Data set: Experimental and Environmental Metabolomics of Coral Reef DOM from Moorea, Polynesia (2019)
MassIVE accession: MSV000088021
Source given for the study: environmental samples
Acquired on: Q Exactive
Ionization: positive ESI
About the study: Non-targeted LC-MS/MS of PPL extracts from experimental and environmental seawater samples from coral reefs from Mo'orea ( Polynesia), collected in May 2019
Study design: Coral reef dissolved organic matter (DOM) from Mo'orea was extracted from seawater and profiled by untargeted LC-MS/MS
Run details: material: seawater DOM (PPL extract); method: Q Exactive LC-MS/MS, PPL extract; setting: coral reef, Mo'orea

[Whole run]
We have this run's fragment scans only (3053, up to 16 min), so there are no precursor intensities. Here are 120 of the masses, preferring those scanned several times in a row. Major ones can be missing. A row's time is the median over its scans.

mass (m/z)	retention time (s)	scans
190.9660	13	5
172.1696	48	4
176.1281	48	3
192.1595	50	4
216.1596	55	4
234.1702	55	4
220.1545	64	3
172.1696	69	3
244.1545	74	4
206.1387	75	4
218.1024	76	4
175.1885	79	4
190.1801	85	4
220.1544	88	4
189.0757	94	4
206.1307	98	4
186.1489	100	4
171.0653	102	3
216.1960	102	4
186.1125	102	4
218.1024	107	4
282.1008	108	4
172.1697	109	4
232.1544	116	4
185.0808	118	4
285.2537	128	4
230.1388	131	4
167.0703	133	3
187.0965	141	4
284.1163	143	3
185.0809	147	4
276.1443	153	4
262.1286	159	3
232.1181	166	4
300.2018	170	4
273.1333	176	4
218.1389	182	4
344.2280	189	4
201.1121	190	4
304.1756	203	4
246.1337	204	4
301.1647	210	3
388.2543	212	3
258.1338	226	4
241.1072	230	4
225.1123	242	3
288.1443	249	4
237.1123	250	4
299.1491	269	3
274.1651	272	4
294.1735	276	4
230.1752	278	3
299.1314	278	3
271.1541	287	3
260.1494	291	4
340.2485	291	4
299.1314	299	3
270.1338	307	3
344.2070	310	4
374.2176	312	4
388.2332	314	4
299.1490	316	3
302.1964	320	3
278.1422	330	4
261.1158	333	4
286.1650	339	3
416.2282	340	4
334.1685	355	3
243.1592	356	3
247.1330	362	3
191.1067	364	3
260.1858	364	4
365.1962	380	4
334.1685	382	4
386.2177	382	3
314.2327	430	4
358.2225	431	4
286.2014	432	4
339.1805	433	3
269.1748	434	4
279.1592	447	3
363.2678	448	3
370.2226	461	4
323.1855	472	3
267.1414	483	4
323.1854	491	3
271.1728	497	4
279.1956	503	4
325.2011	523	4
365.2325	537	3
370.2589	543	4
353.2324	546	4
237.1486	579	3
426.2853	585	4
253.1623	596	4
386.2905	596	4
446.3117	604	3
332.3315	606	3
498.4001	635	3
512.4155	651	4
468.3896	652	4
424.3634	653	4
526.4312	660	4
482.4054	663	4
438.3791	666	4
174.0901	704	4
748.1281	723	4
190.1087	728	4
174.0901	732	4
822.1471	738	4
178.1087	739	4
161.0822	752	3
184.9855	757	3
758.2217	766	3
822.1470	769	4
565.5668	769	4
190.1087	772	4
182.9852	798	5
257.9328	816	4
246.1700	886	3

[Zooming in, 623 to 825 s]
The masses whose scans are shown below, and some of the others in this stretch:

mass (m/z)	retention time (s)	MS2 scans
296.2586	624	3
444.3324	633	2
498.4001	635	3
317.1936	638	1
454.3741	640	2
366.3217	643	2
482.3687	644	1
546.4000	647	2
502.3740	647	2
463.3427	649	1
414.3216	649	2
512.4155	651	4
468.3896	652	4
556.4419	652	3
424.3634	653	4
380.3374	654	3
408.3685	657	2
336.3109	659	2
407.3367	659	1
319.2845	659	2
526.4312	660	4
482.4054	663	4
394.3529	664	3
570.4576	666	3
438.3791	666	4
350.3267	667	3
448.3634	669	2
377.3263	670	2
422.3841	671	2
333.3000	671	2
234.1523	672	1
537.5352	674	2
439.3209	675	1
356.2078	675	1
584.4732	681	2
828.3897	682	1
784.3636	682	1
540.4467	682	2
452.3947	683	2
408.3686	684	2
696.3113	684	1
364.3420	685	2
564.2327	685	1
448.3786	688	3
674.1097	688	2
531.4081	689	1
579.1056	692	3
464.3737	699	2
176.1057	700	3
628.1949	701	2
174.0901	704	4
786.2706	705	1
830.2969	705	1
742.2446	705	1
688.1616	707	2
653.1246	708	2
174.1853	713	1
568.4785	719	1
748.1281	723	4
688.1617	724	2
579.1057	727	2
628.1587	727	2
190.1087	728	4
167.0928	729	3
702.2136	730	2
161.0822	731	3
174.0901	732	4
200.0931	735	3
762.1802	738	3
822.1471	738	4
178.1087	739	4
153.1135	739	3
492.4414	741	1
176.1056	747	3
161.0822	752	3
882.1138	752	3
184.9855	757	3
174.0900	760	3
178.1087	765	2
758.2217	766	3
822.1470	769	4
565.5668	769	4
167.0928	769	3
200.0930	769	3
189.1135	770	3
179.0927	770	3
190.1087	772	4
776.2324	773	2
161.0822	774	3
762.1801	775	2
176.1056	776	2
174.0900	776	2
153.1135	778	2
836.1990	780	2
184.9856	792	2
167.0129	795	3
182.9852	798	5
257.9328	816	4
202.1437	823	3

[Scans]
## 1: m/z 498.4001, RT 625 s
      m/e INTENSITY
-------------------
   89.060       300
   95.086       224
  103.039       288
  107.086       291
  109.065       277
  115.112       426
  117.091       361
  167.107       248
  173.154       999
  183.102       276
Likely formula C25H52O8 ([M+NH4]+, ion C25H56NO8+). This scan alone may not settle the call.
Fragment ions:
  89.060 C4H9O2+
  95.086 C7H11+
  103.039 C4H7O3+
  107.086 C8H11+
  109.065 C7H9O+
  115.112 C7H15O+
  117.091 C6H13O2+
  167.107 C10H15O2+
  173.154 C10H21O2+
  183.102 C10H15O3+

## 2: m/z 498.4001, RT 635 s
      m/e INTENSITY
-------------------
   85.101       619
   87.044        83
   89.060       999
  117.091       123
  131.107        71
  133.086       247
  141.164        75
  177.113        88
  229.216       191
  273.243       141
Tentatively CCCCCCCCCCCOCCOCCOCCOCCOCCOCCOCCO or a related isomer (C25H52O8, [M+NH4]+).
Fragment ions:
  85.101 C6H13+
  87.044 C4H7O2+
  89.060 C4H9O2+
  117.091 C6H13O2+
  131.107 C7H15O2+
  141.164 C10H21+
  177.113 C8H17O4+
  229.216 C14H29O2+
  273.243 C16H33O3+

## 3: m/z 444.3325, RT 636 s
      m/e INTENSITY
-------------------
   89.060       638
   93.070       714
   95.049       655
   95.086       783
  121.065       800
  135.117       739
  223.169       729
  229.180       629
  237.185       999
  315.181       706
Likely formula C24H42O6 ([M+NH4]+, ion C24H46NO6+).
Fragment ions:
  93.070 C7H9+
  95.049 C6H7O+
  95.086 C7H11+
  121.065 C8H9O+
  135.117 C10H15+
  223.169 C14H23O2+
  229.180 C13H25O3+
  237.185 C15H25O2+
  315.181 C16H27O6+

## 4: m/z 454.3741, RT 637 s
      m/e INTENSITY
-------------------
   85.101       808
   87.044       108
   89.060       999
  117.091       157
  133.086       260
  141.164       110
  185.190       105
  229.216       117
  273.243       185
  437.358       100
Tentatively CCCCCCCCCCCOCCOCCOCCOCCOCCOCCO or a related isomer (C23H48O7, [M+NH4]+).
Fragment ions:
  85.101 C6H13+
  87.044 C4H7O2+
  89.060 C4H9O2+
  117.091 C6H13O2+
  141.164 C10H21+
  185.190 C12H25O+
  229.216 C14H29O2+

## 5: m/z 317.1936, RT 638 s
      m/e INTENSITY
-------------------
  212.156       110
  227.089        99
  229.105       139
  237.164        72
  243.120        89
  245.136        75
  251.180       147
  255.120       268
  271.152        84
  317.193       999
Precursor ion composition C20H29OS+; no structure assigned.
Fragment ions:
  212.156 C16H20+•
  229.105 C15H17S+
  237.164 C18H21+
  243.120 C16H19S+
  245.136 C16H21S+
  251.180 C19H23+
  255.120 C17H19S+
  271.152 C18H23S+
  317.193 C20H29OS+ (precursor)

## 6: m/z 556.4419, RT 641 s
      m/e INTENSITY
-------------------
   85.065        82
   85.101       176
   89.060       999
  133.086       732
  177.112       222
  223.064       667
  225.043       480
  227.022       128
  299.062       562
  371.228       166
Likely siloxane background ion.

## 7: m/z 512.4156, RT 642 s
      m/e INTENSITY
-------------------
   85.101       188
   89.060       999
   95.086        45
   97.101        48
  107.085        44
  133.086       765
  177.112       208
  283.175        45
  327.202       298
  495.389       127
Tentatively Dodecylheptaglycol, CCCCCCCCCCCCOCCOCCOCCOCCOCCOCCOCCO or a related isomer (C26H54O8, [M+NH4]+). Class: Organooxygen compounds.
Fragment ions:
  85.101 C6H13+
  89.060 C4H9O2+
  95.086 C7H11+
  97.101 C7H13+
  107.085 C8H11+
  177.112 C8H17O4+
  283.175 C12H27O7+
  327.202 C14H31O8+
  495.389 C26H55O8+

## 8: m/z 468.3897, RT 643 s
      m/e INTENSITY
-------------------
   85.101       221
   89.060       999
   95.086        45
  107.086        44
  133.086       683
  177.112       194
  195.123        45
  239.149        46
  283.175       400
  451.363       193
Likely formula C24H50O7 ([M+NH4]+, ion C24H54NO7+). Class: Organooxygen compounds.
Fragment ions:
  85.101 C6H13+
  95.086 C7H11+
  107.086 C8H11+
  195.123 C8H19O5+
  239.149 C10H23O6+
  283.175 C12H27O7+
  451.363 C24H51O7+
Chance of each structure for C24H50O7 [M+NH4]+:
  Hexaethylene glycol monododecyl ether, CCCCCCCCCCCCOCCOCCOCCOCCOCCOCCO 0.38
  CCCCCCCCCCC(C)OCCOCCOCCOCCOCCOCCO (in silico) 0.05
  none of these 0.57

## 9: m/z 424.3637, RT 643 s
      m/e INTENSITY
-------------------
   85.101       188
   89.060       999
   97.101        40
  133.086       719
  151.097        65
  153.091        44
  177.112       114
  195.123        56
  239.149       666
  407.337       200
[M+NH4]+ of C22H46O6; probably Laureth-5, CCCCCCCCCCCCOCCOCCOCCOCCOCCO or a near isomer. Class: Organooxygen compounds.
Fragment ions:
  85.101 C6H13+
  151.097 C6H15O4+
  153.091 C9H13O2+
  195.123 C8H19O5+
  239.149 C10H23O6+
  407.337 C22H47O6+

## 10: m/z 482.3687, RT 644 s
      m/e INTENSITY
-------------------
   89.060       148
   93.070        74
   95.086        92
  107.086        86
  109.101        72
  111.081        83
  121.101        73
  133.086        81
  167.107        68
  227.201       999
Likely formula C24H48O8 ([M+NH4]+, ion C24H52NO8+).
Fragment ions:
  89.060 C4H9O2+
  93.070 C7H9+
  95.086 C7H11+
  107.086 C8H11+
  109.101 C8H13+
  111.081 C7H11O+
  167.107 C10H15O2+
  227.201 C14H27O2+
Chance of each structure for C24H48O8 [M+NH4]+:
  CCCCCCCCCCCC(=O)OCCOCCOCCOCCOCCOCCO 0.44
  none of these 0.56

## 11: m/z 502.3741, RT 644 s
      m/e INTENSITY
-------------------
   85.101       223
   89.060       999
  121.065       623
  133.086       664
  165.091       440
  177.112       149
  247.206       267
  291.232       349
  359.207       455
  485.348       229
Likely formula C27H48O7 ([M+NH4]+, ion C27H52NO7+).
Fragment ions:
  85.101 C6H13+
  121.065 C8H9O+
  165.091 C10H13O2+
  247.206 C17H27O+
  359.207 C18H31O7+
  485.348 C27H49O7+
Chance of each structure for C27H48O7 [M+NH4]+:
  CCCCCCC(C)(C)c1ccc(OCCOCCOCCOCCOCCOCCO)cc1 0.21
  CCCCCCCCCc1ccc(OCCOCCOCCOCCOCCOCCO)cc1 0.14
  none of these 0.65

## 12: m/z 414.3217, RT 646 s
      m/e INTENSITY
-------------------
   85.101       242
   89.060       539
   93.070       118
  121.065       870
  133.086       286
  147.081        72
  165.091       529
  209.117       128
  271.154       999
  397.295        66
Likely formula C23H40O5 ([M+NH4]+, ion C23H44NO5+).
Fragment ions:
  85.101 C6H13+
  93.070 C7H9+
  121.065 C8H9O+
  147.081 C10H11O+
  165.091 C10H13O2+
  209.117 C12H17O3+
  271.154 C14H23O5+
  397.295 C23H41O5+

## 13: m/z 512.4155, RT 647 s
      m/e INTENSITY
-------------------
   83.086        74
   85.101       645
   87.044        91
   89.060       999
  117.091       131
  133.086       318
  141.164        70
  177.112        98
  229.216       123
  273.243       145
Tentatively Dodecylheptaglycol, CCCCCCCCCCCCOCCOCCOCCOCCOCCOCCOCCO or a related isomer (C26H54O8, [M+NH4]+). Class: Organooxygen compounds.
Fragment ions:
  83.086 C6H11+
  85.101 C6H13+
  87.044 C4H7O2+
  89.060 C4H9O2+
  117.091 C6H13O2+
  141.164 C10H21+
  177.112 C8H17O4+
  229.216 C14H29O2+
  273.243 C16H33O3+

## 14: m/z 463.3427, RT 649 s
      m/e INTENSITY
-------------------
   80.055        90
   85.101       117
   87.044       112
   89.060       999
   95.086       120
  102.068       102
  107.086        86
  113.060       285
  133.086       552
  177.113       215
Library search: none. Formula: undetermined. Fragments with one fitting formula: 113.060 C6H9O2+, 107.086 C8H11+, 95.086 C7H11+, 89.060 C4H9O2+, 87.044 C4H7O2+, 85.101 C6H13+. Commonly read as 89.060 (polyethylene glycol unit), though other structures fit.

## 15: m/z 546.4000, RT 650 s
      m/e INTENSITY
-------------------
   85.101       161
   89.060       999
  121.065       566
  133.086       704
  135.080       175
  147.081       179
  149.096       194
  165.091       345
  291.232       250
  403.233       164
Tentatively CCCCCCCCCc1ccc(OCCOCCOCCOCCOCCOCCOCCO)cc1 or a related isomer (C29H52O8, [M+NH4]+).
Fragment ions:
  85.101 C6H13+
  121.065 C8H9O+
  147.081 C10H11O+
  165.091 C10H13O2+
  291.232 C19H31O2+
  403.233 C20H35O8+
Chance of each structure for C29H52O8 [M+NH4]+:
  CCCCCCCCCc1ccc(OCCOCCOCCOCCOCCOCCOCCO)cc1 0.23
  CCCCCCC(C)(C)c1ccc(OCCOCCOCCOCCOCCOCCOCCO)cc1 0.11
  CCCCCCCCCc1ccccc1OCCOCCOCCOCCOCCOCCOCCO 0.05
  CCC(C)CCC(CC)c1ccc(OCCOCCOCCOCCOCCOCCOCCO)cc1 0.04
  none of these 0.57

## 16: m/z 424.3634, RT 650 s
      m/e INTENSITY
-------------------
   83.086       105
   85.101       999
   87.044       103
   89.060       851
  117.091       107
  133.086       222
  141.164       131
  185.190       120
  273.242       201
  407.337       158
[M+NH4]+ of C22H46O6; probably Laureth-5, CCCCCCCCCCCCOCCOCCOCCOCCOCCO or a near isomer. Class: Organooxygen compounds.
Fragment ions:
  83.086 C6H11+
  85.101 C6H13+
  87.044 C4H7O2+
  117.091 C6H13O2+
  141.164 C10H21+
  185.190 C12H25O+
  407.337 C22H47O6+

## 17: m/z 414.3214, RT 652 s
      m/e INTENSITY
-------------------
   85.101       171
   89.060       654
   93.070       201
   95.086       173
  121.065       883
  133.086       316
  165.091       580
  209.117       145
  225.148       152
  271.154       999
Composition C23H44NO5+; not identified further.
Fragment ions:
  85.101 C6H13+
  93.070 C7H9+
  95.086 C7H11+
  121.065 C8H9O+
  165.091 C10H13O2+
  209.117 C12H17O3+
  225.148 C13H21O3+
  271.154 C14H23O5+

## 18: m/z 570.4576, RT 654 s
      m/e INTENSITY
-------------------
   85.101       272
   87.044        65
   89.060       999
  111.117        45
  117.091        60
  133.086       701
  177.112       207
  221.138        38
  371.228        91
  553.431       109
Level 3: related to the [M+NH4]+ ion of Polidocanol, CCCCCCCCCCCCOCCOCCOCCOCCOCCOCCOCCOCCOCCO, with -CH2O (-30.0106 Da). 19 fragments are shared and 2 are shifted. That gives C29H60O9 ([M+NH4]+). The scaffold is a hypothesis.
Fragment ions:
  85.101 C6H13+
  87.044 C4H7O2+
  89.060 C4H9O2+
  111.117 C8H15+
  117.091 C6H13O2+
  177.112 C8H17O4+
  221.138 C10H21O5+
  371.228 C16H35O9+
  553.431 C29H61O9+

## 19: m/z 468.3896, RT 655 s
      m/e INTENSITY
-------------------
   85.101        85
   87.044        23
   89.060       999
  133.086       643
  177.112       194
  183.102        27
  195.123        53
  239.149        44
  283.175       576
Likely formula C24H50O7 ([M+NH4]+, ion C24H54NO7+).
Fragment ions:
  85.101 C6H13+
  195.123 C8H19O5+
  239.149 C10H23O6+
  283.175 C12H27O7+
Chance of each structure for C24H50O7 [M+NH4]+:
  Hexaethylene glycol monododecyl ether, CCCCCCCCCCCCOCCOCCOCCOCCOCCOCCO 0.38
  CCCCCCCCCCC(C)OCCOCCOCCOCCOCCOCCO (in silico) 0.05
  none of these 0.57

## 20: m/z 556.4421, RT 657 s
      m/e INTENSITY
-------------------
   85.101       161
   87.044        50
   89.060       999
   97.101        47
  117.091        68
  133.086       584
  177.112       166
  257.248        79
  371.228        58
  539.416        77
Tentatively Octaethylene glycol monododecyl ether, CCCCCCCCCCCCOCCOCCOCCOCCOCCOCCOCCOCCO or a related isomer (C28H58O9, [M+NH4]+). Class: Organooxygen compounds.
Fragment ions:
  85.101 C6H13+
  87.044 C4H7O2+
  89.060 C4H9O2+
  97.101 C7H13+
  117.091 C6H13O2+
  177.112 C8H17O4+
  257.248 C16H33O2+
  371.228 C16H35O9+
  539.416 C28H59O9+

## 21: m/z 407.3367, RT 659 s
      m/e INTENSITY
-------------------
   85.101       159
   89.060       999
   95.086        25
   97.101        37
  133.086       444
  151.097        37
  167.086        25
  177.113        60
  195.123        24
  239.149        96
Formula C22H46O6, ion [M+H]+. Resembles Laureth-5 (CCCCCCCCCCCCOCCOCCOCCOCCOCCO) but not peak for peak; possibly an isomer. The spectrum does not place double bonds or branches. Belongs to Organic oxygen compounds / Organooxygen compounds.
Fragment ions:
  85.101 C6H13+
  97.101 C7H13+
  151.097 C6H15O4+
  195.123 C8H19O5+
  239.149 C10H23O6+

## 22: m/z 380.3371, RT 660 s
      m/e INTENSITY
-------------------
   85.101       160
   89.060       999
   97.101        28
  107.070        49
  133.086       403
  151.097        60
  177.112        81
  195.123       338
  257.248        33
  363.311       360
[M+NH4]+ of C20H42O5; probably 3,6,9,12-Tetraoxatetracosan-1-ol, CCCCCCCCCCCCOCCOCCOCCOCCO or a near isomer. Class: Organooxygen compounds.
Fragment ions:
  85.101 C6H13+
  107.070 C4H11O3+
  151.097 C6H15O4+
  195.123 C8H19O5+
  363.311 C20H43O5+

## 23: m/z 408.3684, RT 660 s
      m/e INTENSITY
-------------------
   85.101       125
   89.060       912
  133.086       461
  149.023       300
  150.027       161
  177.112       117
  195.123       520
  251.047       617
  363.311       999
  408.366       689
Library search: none. Formula: undetermined. Neutral losses: C2H7N to 363.311. Fragments with one fitting formula: 89.060 C4H9O2+, 85.101 C6H13+. Commonly read as 89.060 (polyethylene glycol unit), though other structures fit.

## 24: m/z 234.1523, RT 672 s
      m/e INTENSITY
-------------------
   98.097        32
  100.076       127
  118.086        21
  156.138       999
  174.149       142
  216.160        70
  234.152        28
Best ion formula, uncertain: C11H24NO2S+.
Fragment ions:
  100.076 C5H10NO+
  156.138 C9H18NO+
  174.149 C9H20NO2+
  234.152 C11H24NO2S+ (precursor)

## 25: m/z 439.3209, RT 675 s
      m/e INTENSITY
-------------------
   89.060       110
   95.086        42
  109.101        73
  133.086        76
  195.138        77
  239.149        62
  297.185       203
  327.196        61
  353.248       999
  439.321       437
Composition C29H43O3+; not identified further.
Fragment ions:
  95.086 C7H11+
  109.101 C8H13+
  195.138 C12H19O2+
  297.185 C20H25O2+
  327.196 C21H27O3+
  353.248 C24H33O2+
  439.321 C29H43O3+ (precursor)

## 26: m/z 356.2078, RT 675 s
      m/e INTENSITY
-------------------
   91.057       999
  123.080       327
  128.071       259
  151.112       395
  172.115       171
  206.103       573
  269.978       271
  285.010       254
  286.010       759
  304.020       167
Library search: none. Formula: undetermined. Fragments with one fitting formula: 151.112 C10H15O+, 128.071 C6H10NO2+.

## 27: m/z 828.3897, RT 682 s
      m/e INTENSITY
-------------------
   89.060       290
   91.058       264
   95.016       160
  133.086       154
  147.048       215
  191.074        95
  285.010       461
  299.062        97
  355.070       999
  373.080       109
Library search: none. Formula: undetermined. Fragments with one fitting formula: 89.060 C4H9O2+. Commonly read as 89.060 (polyethylene glycol unit), though other structures fit.

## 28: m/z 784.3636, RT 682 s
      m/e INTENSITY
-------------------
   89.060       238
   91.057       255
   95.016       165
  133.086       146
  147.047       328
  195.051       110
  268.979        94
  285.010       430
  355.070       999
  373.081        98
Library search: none. Formula: undetermined. Fragments with one fitting formula: 89.060 C4H9O2+. Commonly read as 89.060 (polyethylene glycol unit), though other structures fit.

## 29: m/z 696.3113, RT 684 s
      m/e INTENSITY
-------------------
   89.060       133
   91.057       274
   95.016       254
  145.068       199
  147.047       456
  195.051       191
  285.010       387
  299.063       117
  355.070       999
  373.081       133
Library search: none. Formula: undetermined. Fragments with one fitting formula: 89.060 C4H9O2+.

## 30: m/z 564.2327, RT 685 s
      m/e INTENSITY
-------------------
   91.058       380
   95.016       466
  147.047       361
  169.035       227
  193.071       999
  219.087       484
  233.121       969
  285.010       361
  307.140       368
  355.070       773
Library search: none. Formula: undetermined.

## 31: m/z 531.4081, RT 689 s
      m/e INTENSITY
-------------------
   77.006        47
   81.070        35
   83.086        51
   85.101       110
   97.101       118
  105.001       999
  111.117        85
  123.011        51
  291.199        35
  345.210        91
Likely formula C30H58O5S ([M+H]+, ion C30H59O5S+). Class: Carboxylic acids and derivatives.
Fragment ions:
  77.006 C2H5OS+
  83.086 C6H11+
  85.101 C6H13+
  97.101 C7H13+
  105.001 C3H5O2S+
  111.117 C8H15+
  123.011 C3H7O3S+
  345.210 C18H33O4S+

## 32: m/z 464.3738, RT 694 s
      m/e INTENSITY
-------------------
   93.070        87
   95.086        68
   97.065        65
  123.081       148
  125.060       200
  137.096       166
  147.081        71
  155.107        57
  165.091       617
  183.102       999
Composition C28H50NO4+; not identified further.
Fragment ions:
  93.070 C7H9+
  95.086 C7H11+
  97.065 C6H9O+
  125.060 C7H9O2+
  137.096 C9H13O+
  147.081 C10H11O+
  155.107 C9H15O2+
  165.091 C10H13O2+
  183.102 C10H15O3+

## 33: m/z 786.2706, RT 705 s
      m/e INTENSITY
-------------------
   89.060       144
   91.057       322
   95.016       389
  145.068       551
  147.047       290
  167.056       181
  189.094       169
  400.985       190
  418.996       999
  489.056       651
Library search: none. Formula: undetermined. Fragments with one fitting formula: 89.060 C4H9O2+.

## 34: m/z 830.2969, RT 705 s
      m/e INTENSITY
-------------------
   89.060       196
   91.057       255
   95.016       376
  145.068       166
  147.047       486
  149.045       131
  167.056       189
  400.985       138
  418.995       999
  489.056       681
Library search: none. Formula: undetermined. Fragments with one fitting formula: 149.045 C5H9O5+, 89.060 C4H9O2+. Commonly read as 89.060 (polyethylene glycol unit), though other structures fit.

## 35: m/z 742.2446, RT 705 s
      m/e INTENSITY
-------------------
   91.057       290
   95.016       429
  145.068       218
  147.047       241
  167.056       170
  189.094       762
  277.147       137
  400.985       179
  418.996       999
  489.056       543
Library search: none. Formula: undetermined.

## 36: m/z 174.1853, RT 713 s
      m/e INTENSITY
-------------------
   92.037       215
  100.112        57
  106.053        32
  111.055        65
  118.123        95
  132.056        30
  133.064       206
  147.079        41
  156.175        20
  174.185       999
Composition C10H24NO+; not identified further.

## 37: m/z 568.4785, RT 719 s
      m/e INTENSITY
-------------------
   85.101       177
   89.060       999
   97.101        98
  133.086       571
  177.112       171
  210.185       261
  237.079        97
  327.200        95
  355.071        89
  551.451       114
Composition C30H66NO8+; not identified further. Class: Organooxygen compounds.
Fragment ions:
  85.101 C6H13+
  97.101 C7H13+
  210.185 C13H24NO+
  551.451 C30H63O8+

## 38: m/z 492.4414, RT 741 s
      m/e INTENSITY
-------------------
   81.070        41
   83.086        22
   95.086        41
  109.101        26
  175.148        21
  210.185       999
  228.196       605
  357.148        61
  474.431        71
Lipid Cer 31:3;O2 (C31H57NO3, [M+H]+); chains and positions are not fixed.
Fragment ions:
  81.070 C6H9+
  95.086 C7H11+
  210.185 C13H24NO+
  228.196 C13H26NO2+
  474.431 C31H56NO2+

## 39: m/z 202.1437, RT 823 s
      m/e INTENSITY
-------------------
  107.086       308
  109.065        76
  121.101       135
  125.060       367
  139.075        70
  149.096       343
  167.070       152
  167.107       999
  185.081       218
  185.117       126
Level 3: related to the [M+NH4]+ ion of gamma-Decalactone, CCCCCCC1CCC(=O)O1, with +O -H2 (+13.9793 Da). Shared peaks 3, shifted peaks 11. Ion C10H20NO3+, neutral C10H16O3. Suggests CH2 oxidized to a carbonyl. The formula is firmer than the structure.
Fragment ions:
  107.086 C8H11+
  109.065 C7H9O+
  125.060 C7H9O2+
  139.075 C8H11O2+
  167.107 C10H15O2+
  185.117 C10H17O3+

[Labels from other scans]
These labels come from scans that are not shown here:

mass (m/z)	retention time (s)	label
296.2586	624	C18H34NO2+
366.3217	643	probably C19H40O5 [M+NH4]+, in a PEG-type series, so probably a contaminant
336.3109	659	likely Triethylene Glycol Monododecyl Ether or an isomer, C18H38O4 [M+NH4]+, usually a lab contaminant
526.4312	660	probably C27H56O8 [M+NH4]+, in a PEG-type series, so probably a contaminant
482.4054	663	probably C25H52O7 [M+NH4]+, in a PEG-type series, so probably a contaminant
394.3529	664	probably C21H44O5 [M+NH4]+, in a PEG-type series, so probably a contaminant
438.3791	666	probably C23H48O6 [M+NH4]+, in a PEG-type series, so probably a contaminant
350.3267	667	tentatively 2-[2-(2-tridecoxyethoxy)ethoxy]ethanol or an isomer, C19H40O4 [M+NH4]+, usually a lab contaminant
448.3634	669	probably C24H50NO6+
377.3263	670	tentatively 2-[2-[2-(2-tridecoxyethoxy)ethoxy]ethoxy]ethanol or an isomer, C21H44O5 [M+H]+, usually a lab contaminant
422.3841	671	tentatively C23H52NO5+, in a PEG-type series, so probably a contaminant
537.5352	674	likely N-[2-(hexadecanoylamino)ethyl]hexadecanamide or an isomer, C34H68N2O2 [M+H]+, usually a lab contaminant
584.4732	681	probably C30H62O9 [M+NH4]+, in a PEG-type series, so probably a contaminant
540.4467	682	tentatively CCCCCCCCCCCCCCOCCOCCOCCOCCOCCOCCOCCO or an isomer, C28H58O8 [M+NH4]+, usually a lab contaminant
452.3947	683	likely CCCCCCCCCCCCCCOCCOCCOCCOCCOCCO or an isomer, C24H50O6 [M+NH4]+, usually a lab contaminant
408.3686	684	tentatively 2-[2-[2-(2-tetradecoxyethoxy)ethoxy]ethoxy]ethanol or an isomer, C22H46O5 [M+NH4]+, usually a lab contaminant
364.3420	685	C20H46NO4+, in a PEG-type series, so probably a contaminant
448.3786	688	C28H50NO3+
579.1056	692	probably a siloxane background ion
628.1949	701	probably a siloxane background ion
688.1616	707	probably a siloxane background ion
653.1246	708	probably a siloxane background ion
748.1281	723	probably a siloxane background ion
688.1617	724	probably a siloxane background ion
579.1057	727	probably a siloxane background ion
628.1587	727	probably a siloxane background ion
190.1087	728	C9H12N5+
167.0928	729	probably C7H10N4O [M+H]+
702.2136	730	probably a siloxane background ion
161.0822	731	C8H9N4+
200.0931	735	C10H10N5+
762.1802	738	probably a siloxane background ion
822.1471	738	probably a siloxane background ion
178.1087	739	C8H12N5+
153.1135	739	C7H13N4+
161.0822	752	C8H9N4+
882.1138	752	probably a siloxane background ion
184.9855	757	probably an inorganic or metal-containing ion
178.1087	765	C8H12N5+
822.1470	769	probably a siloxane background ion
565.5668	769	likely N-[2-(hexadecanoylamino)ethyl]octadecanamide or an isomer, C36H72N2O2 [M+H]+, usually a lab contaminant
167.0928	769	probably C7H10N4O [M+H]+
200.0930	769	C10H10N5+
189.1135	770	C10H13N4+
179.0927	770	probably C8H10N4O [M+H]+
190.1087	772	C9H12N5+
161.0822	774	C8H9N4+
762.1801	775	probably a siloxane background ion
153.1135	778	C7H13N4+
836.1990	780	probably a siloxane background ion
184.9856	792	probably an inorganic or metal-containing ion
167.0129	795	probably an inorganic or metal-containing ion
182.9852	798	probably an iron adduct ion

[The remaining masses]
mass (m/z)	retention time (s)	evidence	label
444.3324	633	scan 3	probably C24H42O6 [M+NH4]+, in a PEG-type series, so probably a contaminant
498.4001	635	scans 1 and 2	tentatively CCCCCCCCCCCOCCOCCOCCOCCOCCOCCOCCO or an isomer, C25H52O8 [M+NH4]+, usually a lab contaminant
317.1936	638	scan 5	C20H29OS+
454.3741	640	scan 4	tentatively CCCCCCCCCCCOCCOCCOCCOCCOCCOCCO or an isomer, C23H48O7 [M+NH4]+, usually a lab contaminant
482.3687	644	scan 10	probably C24H48O8 [M+NH4]+
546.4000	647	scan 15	tentatively CCCCCCCCCc1ccc(OCCOCCOCCOCCOCCOCCOCCO)cc1 or an isomer, C29H52O8 [M+NH4]+, usually a lab contaminant
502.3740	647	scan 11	probably C27H48O7 [M+NH4]+, in a PEG-type series, so probably a contaminant
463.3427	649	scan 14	unlabelled
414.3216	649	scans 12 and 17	probably C23H40O5 [M+NH4]+, in a PEG-type series, so probably a contaminant
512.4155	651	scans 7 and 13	tentatively Dodecylheptaglycol or an isomer, C26H54O8 [M+NH4]+, usually a lab contaminant
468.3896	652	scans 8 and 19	probably C24H50O7 [M+NH4]+, in a PEG-type series, so probably a contaminant
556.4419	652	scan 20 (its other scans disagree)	tentatively Octaethylene glycol monododecyl ether or an isomer, C28H58O9 [M+NH4]+, usually a lab contaminant
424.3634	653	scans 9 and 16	likely Laureth-5 or an isomer, C22H46O6 [M+NH4]+, usually a lab contaminant
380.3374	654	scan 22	likely 3,6,9,12-Tetraoxatetracosan-1-ol or an isomer, C20H42O5 [M+NH4]+, usually a lab contaminant
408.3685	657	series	probably an ethoxylated polymer, in a series 44.026 Da apart in neutral mass
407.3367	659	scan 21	tentatively Laureth-5 or an isomer, C22H46O6 [M+H]+, usually a lab contaminant
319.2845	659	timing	probably [M+H]+ of the molecule that gives 336.3109 (likely Triethylene Glycol Monododecyl Ether or an isomer), usually a lab contaminant
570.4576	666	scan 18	probably C29H60O9 [M+NH4]+, in a PEG-type series, so probably a contaminant
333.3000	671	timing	probably [M+H]+ of the molecule that gives 350.3267 (tentatively 2-[2-(2-tridecoxyethoxy)ethoxy]ethanol or an isomer), usually a lab contaminant
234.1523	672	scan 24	tentatively C11H24NO2S+
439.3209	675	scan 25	C29H43O3+
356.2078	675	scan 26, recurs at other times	unlabelled (perhaps background, or a peak's tail)
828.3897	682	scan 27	unlabelled
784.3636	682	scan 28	unlabelled
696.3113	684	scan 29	unlabelled
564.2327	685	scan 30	unlabelled
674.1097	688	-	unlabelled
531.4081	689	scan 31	probably C30H58O5S [M+H]+
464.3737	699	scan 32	C28H50NO4+
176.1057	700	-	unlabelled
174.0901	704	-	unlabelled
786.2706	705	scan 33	unlabelled
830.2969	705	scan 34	unlabelled
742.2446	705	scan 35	unlabelled
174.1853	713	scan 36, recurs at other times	probably C10H24NO+ (perhaps background, or a peak's tail)
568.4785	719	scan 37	C30H66NO8+
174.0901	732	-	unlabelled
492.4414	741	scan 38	Cer 31:3;O2, C31H57NO3 [M+H]+
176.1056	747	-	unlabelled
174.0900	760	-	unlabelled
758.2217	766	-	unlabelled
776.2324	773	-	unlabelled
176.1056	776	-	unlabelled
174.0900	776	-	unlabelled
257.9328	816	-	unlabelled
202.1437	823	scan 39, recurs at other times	probably C10H16O3 [M+NH4]+ (perhaps background, or a peak's tail)

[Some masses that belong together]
- At 659 s, 2 masses probably come from one molecule, likely Triethylene Glycol Monododecyl Ether or an isomer (C18H38O4), usually a lab contaminant: 336.3109 [M+NH4]+ and 319.2845 [M+H]+.
- At 667 s, 2 masses probably come from one molecule, tentatively 2-[2-(2-tridecoxyethoxy)ethoxy]ethanol or an isomer (C19H40O4), usually a lab contaminant: 350.3267 [M+NH4]+ and 333.3000 [M+H]+.